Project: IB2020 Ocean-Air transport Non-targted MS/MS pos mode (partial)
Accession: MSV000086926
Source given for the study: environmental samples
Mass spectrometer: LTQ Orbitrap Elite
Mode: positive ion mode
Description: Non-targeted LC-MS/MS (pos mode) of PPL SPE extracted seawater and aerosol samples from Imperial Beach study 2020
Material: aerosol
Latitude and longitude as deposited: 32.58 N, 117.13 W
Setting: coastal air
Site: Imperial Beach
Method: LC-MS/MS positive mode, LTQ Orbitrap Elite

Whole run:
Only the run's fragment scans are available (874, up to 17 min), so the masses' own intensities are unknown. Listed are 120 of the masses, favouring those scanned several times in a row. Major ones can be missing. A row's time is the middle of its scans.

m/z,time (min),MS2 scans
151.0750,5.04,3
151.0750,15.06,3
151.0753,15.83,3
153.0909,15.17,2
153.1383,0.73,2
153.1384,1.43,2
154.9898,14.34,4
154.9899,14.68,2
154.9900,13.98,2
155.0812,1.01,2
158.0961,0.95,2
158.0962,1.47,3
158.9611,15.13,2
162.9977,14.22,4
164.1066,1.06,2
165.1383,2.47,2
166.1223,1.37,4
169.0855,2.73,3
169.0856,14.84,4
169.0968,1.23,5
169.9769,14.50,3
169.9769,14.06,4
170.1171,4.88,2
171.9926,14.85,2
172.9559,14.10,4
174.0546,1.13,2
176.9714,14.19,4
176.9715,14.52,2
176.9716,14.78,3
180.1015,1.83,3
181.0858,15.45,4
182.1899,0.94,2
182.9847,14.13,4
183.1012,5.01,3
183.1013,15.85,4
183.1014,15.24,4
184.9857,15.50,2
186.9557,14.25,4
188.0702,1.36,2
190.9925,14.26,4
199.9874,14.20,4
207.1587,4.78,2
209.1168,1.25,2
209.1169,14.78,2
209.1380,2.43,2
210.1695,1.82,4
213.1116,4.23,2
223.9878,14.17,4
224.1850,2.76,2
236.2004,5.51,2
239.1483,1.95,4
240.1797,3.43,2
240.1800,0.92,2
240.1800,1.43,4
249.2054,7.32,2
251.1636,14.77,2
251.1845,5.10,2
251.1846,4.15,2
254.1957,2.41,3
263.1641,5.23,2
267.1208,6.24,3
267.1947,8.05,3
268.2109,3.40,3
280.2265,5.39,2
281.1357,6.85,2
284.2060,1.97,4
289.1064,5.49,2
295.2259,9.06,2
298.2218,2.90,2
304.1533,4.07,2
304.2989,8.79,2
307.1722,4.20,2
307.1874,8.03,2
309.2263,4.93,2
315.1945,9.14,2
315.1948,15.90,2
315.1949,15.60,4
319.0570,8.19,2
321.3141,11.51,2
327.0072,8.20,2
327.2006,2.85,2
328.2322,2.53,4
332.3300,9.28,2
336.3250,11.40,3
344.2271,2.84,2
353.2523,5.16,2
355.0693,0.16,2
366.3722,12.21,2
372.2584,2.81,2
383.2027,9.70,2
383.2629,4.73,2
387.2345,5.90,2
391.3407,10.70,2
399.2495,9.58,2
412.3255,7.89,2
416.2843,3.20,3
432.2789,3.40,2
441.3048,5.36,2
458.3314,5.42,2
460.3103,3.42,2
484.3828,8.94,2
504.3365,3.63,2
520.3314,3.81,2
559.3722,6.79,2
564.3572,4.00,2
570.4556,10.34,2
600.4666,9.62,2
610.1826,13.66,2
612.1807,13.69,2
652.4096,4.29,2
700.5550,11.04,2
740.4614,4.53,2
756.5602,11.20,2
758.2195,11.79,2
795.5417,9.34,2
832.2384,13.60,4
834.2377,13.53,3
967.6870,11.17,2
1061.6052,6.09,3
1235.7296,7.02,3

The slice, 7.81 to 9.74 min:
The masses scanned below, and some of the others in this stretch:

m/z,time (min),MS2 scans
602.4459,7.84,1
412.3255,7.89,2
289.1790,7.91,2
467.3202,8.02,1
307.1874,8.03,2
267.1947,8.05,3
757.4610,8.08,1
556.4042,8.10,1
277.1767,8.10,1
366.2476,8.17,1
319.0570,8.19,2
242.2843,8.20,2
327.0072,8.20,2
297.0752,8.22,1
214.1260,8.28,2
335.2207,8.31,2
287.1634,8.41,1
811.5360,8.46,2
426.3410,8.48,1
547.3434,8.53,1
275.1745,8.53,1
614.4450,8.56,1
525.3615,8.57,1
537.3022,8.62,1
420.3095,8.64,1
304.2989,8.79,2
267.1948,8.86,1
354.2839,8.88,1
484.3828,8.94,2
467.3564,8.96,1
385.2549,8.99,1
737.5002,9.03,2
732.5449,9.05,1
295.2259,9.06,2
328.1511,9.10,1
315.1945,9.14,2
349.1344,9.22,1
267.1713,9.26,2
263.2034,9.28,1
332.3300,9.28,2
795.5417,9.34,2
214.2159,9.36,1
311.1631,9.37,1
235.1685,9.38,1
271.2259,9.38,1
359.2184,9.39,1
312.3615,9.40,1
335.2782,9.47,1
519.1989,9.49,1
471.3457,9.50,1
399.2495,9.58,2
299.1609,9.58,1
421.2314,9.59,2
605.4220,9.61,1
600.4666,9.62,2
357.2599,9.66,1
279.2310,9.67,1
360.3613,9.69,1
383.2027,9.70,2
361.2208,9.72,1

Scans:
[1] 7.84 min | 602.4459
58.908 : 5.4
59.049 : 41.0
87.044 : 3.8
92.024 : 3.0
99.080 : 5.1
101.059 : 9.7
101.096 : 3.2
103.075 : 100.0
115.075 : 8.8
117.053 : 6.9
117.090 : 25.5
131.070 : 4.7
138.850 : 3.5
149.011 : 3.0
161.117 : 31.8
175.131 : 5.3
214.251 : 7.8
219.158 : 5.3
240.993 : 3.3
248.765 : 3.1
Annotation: Ion C29H64NO11+, likely [M+NH4]+ of C29H60O11; structure open.
Candidates for C29H60O11 [M+NH4]+, with the chance of each: CC(O)COC(C)COC(C)COC(C)COC(C)COC(C)COC(C)COC(C)COC(C)COCCO (in silico): 0.09 | CCOCC(O)COC(C)COC(C)COC(C)COC(C)COC(C)COC(C)COC(C)COC(C)CO: 0.04 | other: 0.87
Fragment ions: 59.049: C3H7O+ | 99.080: C6H11O+ | 101.059: C5H9O2+ | 103.075: C5H11O2+ | 115.075: C6H11O2+ | 117.053: C5H9O3+ | 117.090: C6H13O2+ | 131.070: C6H11O3+ | 161.117: C8H17O3+ | 175.131: C9H19O3+ | 214.251: C14H32N+ | 219.158: C11H23O4+

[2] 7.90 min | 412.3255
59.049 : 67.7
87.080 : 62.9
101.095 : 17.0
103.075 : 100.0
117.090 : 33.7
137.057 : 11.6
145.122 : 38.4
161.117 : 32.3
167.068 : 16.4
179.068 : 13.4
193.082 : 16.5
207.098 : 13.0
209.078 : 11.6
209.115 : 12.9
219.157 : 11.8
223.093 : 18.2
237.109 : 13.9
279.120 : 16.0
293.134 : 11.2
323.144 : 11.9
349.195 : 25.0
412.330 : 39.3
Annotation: Ion C20H46NO7+, likely [M+NH4]+ of C20H42O7; structure open. Likely class: Organooxygen compounds. A better scan would help confirm this.
Candidates for C20H42O7 [M+NH4]+, with the chance of each: CCOCC(C)OCC(C)OCC(C)OCC(C)OCC(C)OCC(C)O: 0.34 | CCOC(C)COC(C)COC(C)COC(C)COC(C)COC(C)CO: 0.20 | other: 0.46
Fragment ions: 59.049: C3H7O+ | 87.080: C5H11O+ | 101.095: C6H13O+ | 103.075: C5H11O2+ | 117.090: C6H13O2+ | 145.122: C8H17O2+ | 161.117: C8H17O3+ | 412.330: C20H46NO7+ precursor

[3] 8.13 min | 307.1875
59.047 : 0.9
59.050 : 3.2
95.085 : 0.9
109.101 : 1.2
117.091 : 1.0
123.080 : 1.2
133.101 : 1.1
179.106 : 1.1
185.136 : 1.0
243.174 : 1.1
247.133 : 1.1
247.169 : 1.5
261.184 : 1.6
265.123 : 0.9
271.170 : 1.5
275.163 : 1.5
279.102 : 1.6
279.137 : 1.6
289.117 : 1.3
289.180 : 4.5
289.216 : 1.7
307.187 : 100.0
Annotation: Ion formula probably C16H28NaO4+. This spectrum alone may not be enough to confirm it.

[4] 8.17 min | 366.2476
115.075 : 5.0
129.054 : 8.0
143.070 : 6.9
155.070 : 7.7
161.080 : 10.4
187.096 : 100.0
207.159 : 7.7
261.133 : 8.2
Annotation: Ion C17H36NO7+, likely [M+NH4]+ of C17H32O7; structure open.
Candidates for C17H32O7 [M+NH4]+, with the chance of each: CCCCOCCOCCOCCOC(=O)CCCCC(=O)OC (in silico): 0.15 | other: 0.85
Fragment ions: 115.075: C6H11O2+ | 129.054: C6H9O3+ | 143.070: C7H11O3+ | 155.070: C8H11O3+ | 161.080: C7H13O4+ | 187.096: C9H15O4+ | 207.159: C10H23O4+ loss of C7H13NO3

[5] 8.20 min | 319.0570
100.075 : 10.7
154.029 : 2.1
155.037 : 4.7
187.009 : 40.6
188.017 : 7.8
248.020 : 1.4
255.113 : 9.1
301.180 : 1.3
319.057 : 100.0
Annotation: Ion C10H20N2NaO2S3+, likely [M+Na]+ of C10H20N2O2S3; structure open.
Candidates for C10H20N2O2S3 [M+Na]+, with the chance of each: CCN(CC)C(=O)SSSC(=O)N(CC)CC (in silico): 0.20 | other: 0.80
Fragment ions: 100.075: C5H10NO+ | 154.029: C5H9NNaOS+ loss of C5H11NOS2 | 188.017: C5H11NNaOS2+ loss of C5H9NOS | 255.113: C10H20N2NaO2S+ loss of S2 | 319.057: C10H20N2NaO2S3+ precursor

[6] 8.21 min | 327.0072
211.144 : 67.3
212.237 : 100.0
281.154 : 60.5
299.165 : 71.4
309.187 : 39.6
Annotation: Ion formula C9H19Cl3O4P+; adduct and structure open. A better scan would help confirm this.

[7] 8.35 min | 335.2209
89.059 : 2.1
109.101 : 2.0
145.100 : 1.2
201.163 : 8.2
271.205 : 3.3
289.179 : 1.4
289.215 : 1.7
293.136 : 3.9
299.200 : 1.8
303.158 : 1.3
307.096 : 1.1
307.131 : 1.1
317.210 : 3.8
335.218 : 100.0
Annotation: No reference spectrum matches. No confident formula. Mass differences fit H2O to 317.210, 2 H2O to 299.200, CH2O2 to 289.215, CH2O2 + H2O to 271.205. By mass alone: 145.100 C11H13+, 109.101 C8H13+, 89.059 C4H9O2+.

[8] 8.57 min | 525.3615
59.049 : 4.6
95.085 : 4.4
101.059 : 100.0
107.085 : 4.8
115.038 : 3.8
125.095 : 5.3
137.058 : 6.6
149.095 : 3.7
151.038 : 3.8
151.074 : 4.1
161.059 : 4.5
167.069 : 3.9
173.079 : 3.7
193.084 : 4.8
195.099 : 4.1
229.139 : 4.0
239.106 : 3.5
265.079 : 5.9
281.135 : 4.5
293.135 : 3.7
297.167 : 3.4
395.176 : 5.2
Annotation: Ion formula probably C26H53O10+.
Fragment ions: 59.049: C3H7O+ | 95.085: C7H11+ | 101.059: C5H9O2+ | 107.085: C8H11+ | 125.095: C8H13O+ | 137.058: C8H9O2+ | 151.074: C9H11O2+ | 161.059: C10H9O2+

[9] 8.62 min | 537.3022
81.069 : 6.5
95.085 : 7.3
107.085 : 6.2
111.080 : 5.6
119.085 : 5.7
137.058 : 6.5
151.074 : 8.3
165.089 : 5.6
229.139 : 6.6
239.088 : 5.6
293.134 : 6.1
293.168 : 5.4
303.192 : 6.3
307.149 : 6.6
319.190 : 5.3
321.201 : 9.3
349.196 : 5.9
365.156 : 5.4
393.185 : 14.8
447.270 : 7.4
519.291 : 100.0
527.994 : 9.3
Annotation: Ion formula probably C27H46NaO9+.
Fragment ions: 81.069: C6H9+ | 95.085: C7H11+ | 107.085: C8H11+ | 111.080: C7H11O+ | 119.085: C9H11+ | 137.058: C8H9O2+ | 151.074: C9H11O2+ | 165.089: C8H14NaO2+ | 239.088: C10H16NaO5+ | 293.134: C14H22NaO5+ | 303.192: C17H28NaO3+ | 319.190: C19H27O4+ | 349.196: C18H30NaO5+ loss of C9H16O4 | 365.156: C17H26NaO7+ loss of C10H20O2 | 447.270: C24H40NaO6+ loss of C3H6O3 | 519.291: C27H44NaO8+ loss of H2O

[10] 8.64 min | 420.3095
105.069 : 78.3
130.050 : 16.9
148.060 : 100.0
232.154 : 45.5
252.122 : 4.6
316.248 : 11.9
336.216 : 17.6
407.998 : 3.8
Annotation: Ion C25H42NO4+, likely [M+H]+ of C25H41NO4; structure open.
Fragment ions: 105.069: C8H9+ | 130.050: C5H8NO3+ | 148.060: C5H10NO4+ | 232.154: C11H22NO4+ loss of C14H20 | 252.122: C13H18NO4+ loss of C12H24 | 316.248: C17H34NO4+ loss of C8H8 | 336.216: C19H30NO4+ loss of C6H12

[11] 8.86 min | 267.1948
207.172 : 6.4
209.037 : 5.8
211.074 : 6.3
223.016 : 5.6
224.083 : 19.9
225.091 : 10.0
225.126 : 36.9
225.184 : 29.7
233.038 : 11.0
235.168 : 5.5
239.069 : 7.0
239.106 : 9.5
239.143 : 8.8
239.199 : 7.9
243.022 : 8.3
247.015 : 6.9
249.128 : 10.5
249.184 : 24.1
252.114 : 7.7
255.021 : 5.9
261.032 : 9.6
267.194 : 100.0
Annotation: Ion formula C16H27O3+; adduct and structure open.

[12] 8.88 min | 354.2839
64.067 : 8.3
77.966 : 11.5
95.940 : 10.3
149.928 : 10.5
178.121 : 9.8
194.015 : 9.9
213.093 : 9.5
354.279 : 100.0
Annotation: Ion formula C17H40NO6+; adduct and structure open. A better scan would help confirm this.

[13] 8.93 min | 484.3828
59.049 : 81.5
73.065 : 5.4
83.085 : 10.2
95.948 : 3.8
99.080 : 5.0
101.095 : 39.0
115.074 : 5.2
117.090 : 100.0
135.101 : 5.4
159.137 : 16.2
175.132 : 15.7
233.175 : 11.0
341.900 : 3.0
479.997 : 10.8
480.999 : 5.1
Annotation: Ion C24H54NO8+, likely [M+NH4]+ of C24H50O8; structure open.
Candidates for C24H50O8 [M+NH4]+, with the chance of each: CCCOC(C)COC(C)COC(C)COC(C)COC(C)COC(C)COC(C)CO: 0.33 | CC(O)COC(C)COC(C)COC(C)COC(C)COC(C)COC(C)COC(C)C (in silico): 0.13 | other: 0.54
Fragment ions: 59.049: C3H7O+ | 73.065: C4H9O+ | 83.085: C6H11+ | 99.080: C6H11O+ | 101.095: C6H13O+ | 115.074: C6H11O2+ | 117.090: C6H13O2+ | 135.101: C6H15O3+ | 159.137: C9H19O2+ | 175.132: C9H19O3+

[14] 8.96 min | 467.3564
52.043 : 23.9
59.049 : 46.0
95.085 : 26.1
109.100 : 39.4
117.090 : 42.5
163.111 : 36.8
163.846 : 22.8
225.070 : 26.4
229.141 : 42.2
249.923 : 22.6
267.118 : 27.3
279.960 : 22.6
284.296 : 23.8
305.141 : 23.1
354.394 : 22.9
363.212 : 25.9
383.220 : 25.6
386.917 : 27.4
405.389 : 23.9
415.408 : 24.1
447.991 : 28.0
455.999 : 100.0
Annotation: Ion formula C24H51O8+; adduct and structure open. Another ion of the same compound would help confirm this.

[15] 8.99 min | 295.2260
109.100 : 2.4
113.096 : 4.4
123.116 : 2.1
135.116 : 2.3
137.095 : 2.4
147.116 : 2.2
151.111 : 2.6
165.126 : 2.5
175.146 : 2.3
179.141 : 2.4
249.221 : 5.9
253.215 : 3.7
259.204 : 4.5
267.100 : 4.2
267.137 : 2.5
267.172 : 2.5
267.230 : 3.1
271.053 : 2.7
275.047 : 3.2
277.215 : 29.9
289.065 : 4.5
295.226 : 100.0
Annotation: Ion formula C18H31O3+; adduct and structure open.
Fragment ions: 109.100: C8H13+ loss of C10H18O3 | 113.096: C7H13O+ loss of C11H18O2 | 123.116: C9H15+ loss of C9H16O3 | 135.116: C10H15+ loss of C8H16O3 | 137.095: C9H13O+ loss of C9H18O2 | 147.116: C11H15+ loss of C7H16O3 | 151.111: C10H15O+ loss of C8H16O2 | 165.126: C11H17O+ loss of C7H14O2 | 249.221: C17H29O+ loss of CH2O2 | 253.215: C16H29O2+ loss of C2H2O | 277.215: C18H29O2+ loss of H2O | 295.226: C18H31O3+ precursor

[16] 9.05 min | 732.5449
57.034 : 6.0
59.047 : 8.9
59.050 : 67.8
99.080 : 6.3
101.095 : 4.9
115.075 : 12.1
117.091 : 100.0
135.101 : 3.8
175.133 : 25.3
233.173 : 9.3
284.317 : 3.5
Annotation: [M+NH4]+ of C36H74O13, probably PPG (12), CC(O)COC(C)COC(C)COC(C)COC(C)COC(C)COC(C)COC(C)COC(C)COC(C)COC(C)COC(C)CO.
Candidates for C36H74O13 [M+NH4]+, with the chance of each: PPG (12), CC(O)COC(C)COC(C)COC(C)COC(C)COC(C)COC(C)COC(C)COC(C)COC(C)COC(C)COC(C)CO: 0.88 | other: 0.12
Fragment ions: 57.034: C3H5O+ | 59.050: C3H7O+ | 99.080: C6H11O+ | 101.095: C6H13O+ | 115.075: C6H11O2+ | 117.091: C6H13O2+ | 175.133: C9H19O3+ | 233.173: C12H25O4+

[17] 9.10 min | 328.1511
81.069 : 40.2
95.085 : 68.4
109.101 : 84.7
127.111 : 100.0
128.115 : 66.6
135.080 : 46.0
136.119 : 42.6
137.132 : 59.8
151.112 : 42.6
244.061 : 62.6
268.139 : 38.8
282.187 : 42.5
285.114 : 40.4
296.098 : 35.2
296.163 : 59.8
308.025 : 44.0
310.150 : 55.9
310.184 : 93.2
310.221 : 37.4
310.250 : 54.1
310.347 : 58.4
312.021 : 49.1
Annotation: Ion formula probably C17H23NNaO4+.

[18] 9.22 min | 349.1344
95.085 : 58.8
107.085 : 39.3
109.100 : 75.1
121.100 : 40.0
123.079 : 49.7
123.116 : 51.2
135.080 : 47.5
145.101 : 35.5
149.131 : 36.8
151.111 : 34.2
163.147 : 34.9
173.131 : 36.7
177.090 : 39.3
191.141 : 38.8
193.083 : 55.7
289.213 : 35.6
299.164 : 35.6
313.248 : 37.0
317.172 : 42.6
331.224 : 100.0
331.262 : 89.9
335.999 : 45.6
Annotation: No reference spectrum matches. No confident formula. By mass alone: 151.111 C10H15O+, 145.101 C11H13+, 135.080 C9H11O+, 123.116 C9H15+, 121.100 C9H13+, 109.100 C8H13+, 107.085 C8H11+, 95.085 C7H11+.

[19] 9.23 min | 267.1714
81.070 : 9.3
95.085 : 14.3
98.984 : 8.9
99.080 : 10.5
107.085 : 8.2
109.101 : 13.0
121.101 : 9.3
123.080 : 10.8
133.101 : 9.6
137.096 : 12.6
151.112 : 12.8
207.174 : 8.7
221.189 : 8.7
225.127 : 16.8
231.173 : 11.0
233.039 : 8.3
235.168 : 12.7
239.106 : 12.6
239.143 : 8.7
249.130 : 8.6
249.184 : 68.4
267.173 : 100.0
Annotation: Ion formula C12H28O4P+; adduct and structure open. A better scan would help confirm this.

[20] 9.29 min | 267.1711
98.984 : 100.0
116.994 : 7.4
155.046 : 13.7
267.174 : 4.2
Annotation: Best structure, with high confidence: Tributyl phosphate, CCCCOP(=O)(OCCCC)OCCCC (C12H27O4P, [M+H]+).
Candidates for C12H27O4P [M+H]+, with the chance of each: Tributyl phosphate, CCCCOP(=O)(OCCCC)OCCCC: 0.90 | other: 0.10
Fragment ions: 98.984: H4O4P+ loss of C12H24 | 155.046: C4H12O4P+ loss of C8H16 | 267.174: C12H28O4P+ precursor

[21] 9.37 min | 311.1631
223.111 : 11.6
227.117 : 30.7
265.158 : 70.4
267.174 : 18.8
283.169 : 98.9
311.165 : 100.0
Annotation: Ion formula C20H23O3+; adduct and structure open.
Fragment ions: 223.111: C16H15O+ loss of C4H8O2 | 265.158: C19H21O+ loss of CH2O2 | 267.174: C19H23O+ loss of CO2 | 283.169: C19H23O2+ loss of CO | 311.165: C20H23O3+ precursor

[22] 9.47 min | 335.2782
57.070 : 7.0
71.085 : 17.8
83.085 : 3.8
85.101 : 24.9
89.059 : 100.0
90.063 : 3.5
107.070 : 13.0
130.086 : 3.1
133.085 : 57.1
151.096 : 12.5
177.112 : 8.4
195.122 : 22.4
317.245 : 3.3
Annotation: Ion C18H39O5+, likely [M+H]+ of C18H38O5; structure open. Likely class: Organooxygen compounds.
Fragment ions: 57.070: C4H9+ | 71.085: C5H11+ | 85.101: C6H13+ | 107.070: C4H11O3+ | 151.096: C6H15O4+ loss of C12H24O | 195.122: C8H19O5+ loss of C10H20

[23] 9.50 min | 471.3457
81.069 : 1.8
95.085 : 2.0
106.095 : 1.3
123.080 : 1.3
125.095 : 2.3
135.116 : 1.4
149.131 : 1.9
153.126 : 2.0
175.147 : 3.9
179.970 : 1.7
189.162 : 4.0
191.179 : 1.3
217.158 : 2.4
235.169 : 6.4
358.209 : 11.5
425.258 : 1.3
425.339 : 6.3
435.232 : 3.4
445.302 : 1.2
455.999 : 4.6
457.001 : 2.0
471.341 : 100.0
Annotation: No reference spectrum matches. No confident formula. Mass differences fit CH2O2 to 425.339. By mass alone: 135.116 C10H15+, 125.095 C8H13O+, 123.080 C8H11O+, 95.085 C7H11+, 81.069 C6H9+.

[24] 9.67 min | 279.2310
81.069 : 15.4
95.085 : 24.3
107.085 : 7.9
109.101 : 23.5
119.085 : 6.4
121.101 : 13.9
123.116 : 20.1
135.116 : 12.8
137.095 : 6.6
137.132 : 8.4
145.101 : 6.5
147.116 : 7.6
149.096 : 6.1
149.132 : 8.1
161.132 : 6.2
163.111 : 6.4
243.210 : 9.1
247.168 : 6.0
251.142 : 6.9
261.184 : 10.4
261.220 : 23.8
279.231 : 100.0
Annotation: Ion formula C18H31O2+; adduct and structure open.
Fragment ions: 81.069: C6H9+ loss of C12H22O2 | 95.085: C7H11+ loss of C11H20O2 | 107.085: C8H11+ loss of C10H20O2 | 109.101: C8H13+ loss of C10H18O2 | 119.085: C9H11+ loss of C9H20O2 | 121.101: C9H13+ loss of C9H18O2 | 123.116: C9H15+ loss of C9H16O2 | 135.116: C10H15+ loss of C8H16O2 | 137.095: C9H13O+ loss of C9H18O | 137.132: C10H17+ loss of C8H14O2 | 145.101: C11H13+ | 147.116: C11H15+ loss of C7H16O2 | 149.096: C10H13O+ loss of C8H18O | 149.132: C11H17+ loss of C7H14O2 | 161.132: C12H17+ loss of C6H14O2 | 163.111: C11H15O+ loss of C7H16O | 243.210: C18H27+ loss of 2 H2O | 261.220: C18H29O+ loss of H2O | 279.231: C18H31O2+ precursor

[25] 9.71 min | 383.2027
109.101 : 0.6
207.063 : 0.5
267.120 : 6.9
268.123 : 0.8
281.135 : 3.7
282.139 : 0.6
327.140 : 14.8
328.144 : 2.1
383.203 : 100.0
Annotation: [M+Na]+ of C18H32O7, probably Tributyl citrate, CCCCOC(=O)CC(O)(CC(=O)OCCCC)C(=O)OCCCC. Likely class: Carboxylic acids and derivatives.
Candidates for C18H32O7 [M+Na]+, with the chance of each: Tributyl citrate, CCCCOC(=O)CC(O)(CC(=O)OCCCC)C(=O)OCCCC: 0.86 | tris(2-methylpropyl) 2-hydroxypropane-1,2,3-tricarboxylate, CC(C)COC(=O)CC(O)(CC(=O)OCC(C)C)C(=O)OCC(C)C: 0.06 | other: 0.08
Fragment ions: 267.120: C12H20NaO5+ loss of C6H12O2 | 281.135: C13H22NaO5+ loss of C5H10O2 | 327.140: C14H24NaO7+ loss of C4H8 | 383.203: C18H32NaO7+ precursor

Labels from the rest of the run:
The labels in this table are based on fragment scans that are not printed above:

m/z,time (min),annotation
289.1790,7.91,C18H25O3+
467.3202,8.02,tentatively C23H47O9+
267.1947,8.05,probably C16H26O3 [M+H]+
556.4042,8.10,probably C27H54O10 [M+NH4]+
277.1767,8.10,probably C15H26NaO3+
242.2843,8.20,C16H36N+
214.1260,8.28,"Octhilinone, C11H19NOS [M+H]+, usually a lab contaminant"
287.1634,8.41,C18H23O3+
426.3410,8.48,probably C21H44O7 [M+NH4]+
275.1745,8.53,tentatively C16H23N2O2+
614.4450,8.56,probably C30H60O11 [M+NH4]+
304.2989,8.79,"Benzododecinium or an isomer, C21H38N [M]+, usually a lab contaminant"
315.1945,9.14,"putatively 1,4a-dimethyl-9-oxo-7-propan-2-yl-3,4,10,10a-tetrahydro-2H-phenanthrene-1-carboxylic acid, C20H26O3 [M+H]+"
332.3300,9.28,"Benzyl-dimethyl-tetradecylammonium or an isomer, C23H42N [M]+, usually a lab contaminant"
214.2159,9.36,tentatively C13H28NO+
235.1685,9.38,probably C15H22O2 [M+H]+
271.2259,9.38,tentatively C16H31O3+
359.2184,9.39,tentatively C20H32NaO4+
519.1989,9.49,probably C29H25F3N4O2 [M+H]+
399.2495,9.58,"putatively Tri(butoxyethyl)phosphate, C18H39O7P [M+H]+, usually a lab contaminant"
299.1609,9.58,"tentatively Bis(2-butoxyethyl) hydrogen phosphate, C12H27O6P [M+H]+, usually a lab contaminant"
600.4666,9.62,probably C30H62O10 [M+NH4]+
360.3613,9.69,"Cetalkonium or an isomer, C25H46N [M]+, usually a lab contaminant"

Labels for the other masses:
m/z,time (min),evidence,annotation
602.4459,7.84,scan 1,probably C29H60O11 [M+NH4]+
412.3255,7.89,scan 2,probably C20H42O7 [M+NH4]+
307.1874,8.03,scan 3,tentatively C16H28NaO4+
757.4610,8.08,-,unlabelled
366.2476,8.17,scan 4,probably C17H32O7 [M+NH4]+
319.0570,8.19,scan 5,probably C10H20N2O2S3 [M+Na]+
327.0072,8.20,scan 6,probably C9H19Cl3O4P+
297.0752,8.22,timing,probably [M+H]+ of the molecule that gives 319.0570 (C10H20N2O2S3)
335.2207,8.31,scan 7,unlabelled
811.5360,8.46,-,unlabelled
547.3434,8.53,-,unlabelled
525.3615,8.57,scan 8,tentatively C26H53O10+
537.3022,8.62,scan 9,tentatively C27H46NaO9+
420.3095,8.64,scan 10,probably C25H41NO4 [M+H]+
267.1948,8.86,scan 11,probably C16H27O3+
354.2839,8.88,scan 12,probably C17H40NO6+
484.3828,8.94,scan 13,probably C24H50O8 [M+NH4]+
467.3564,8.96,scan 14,probably C24H51O8+
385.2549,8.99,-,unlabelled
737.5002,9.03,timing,"probably [M+Na]+ of the molecule that gives 732.5449 (likely PPG (12)), usually a lab contaminant"
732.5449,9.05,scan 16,"likely PPG (12), C36H74O13 [M+NH4]+, usually a lab contaminant"
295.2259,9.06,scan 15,C18H31O3+
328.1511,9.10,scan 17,tentatively C17H23NNaO4+
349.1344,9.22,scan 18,unlabelled
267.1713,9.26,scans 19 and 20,"Tributyl phosphate, C12H27O4P [M+H]+, usually a lab contaminant"
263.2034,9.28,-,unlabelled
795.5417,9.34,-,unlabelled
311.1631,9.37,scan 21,C20H23O3+
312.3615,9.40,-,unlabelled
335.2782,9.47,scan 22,probably C18H38O5 [M+H]+
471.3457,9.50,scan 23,unlabelled
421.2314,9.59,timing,"probably [M+Na]+ of the molecule that gives 399.2495 (putatively Tri(butoxyethyl)phosphate), usually a lab contaminant"
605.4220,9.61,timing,probably [M+Na]+ of the molecule that gives 600.4666 (C30H62O10)
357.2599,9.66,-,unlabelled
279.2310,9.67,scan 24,C18H31O2+
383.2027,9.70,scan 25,"likely Tributyl citrate, C18H32O7 [M+Na]+, usually a lab contaminant"
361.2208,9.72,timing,"probably [M+H]+ of the molecule that gives 383.2027 (likely Tributyl citrate), usually a lab contaminant"

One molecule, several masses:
- At 8.19 min, 2 masses probably come from one molecule, C10H20N2O2S3: 319.0570 [M+Na]+ and 297.0752 [M+H]+.
- At 9.05 min, 2 masses probably come from one molecule, likely PPG (12) (C36H74O13), usually a lab contaminant: 732.5449 [M+NH4]+ and 737.5002 [M+Na]+.
- At 9.58 min, 2 masses probably come from one molecule, putatively Tri(butoxyethyl)phosphate (C18H39O7P), usually a lab contaminant: 399.2495 [M+H]+ and 421.2314 [M+Na]+.
- At 9.62 min, 2 masses probably come from one molecule, C30H62O10: 600.4666 [M+NH4]+ and 605.4220 [M+Na]+.
- At 9.70 min, 2 masses probably come from one molecule, likely Tributyl citrate (C18H32O7), usually a lab contaminant: 383.2027 [M+Na]+ and 361.2208 [M+H]+.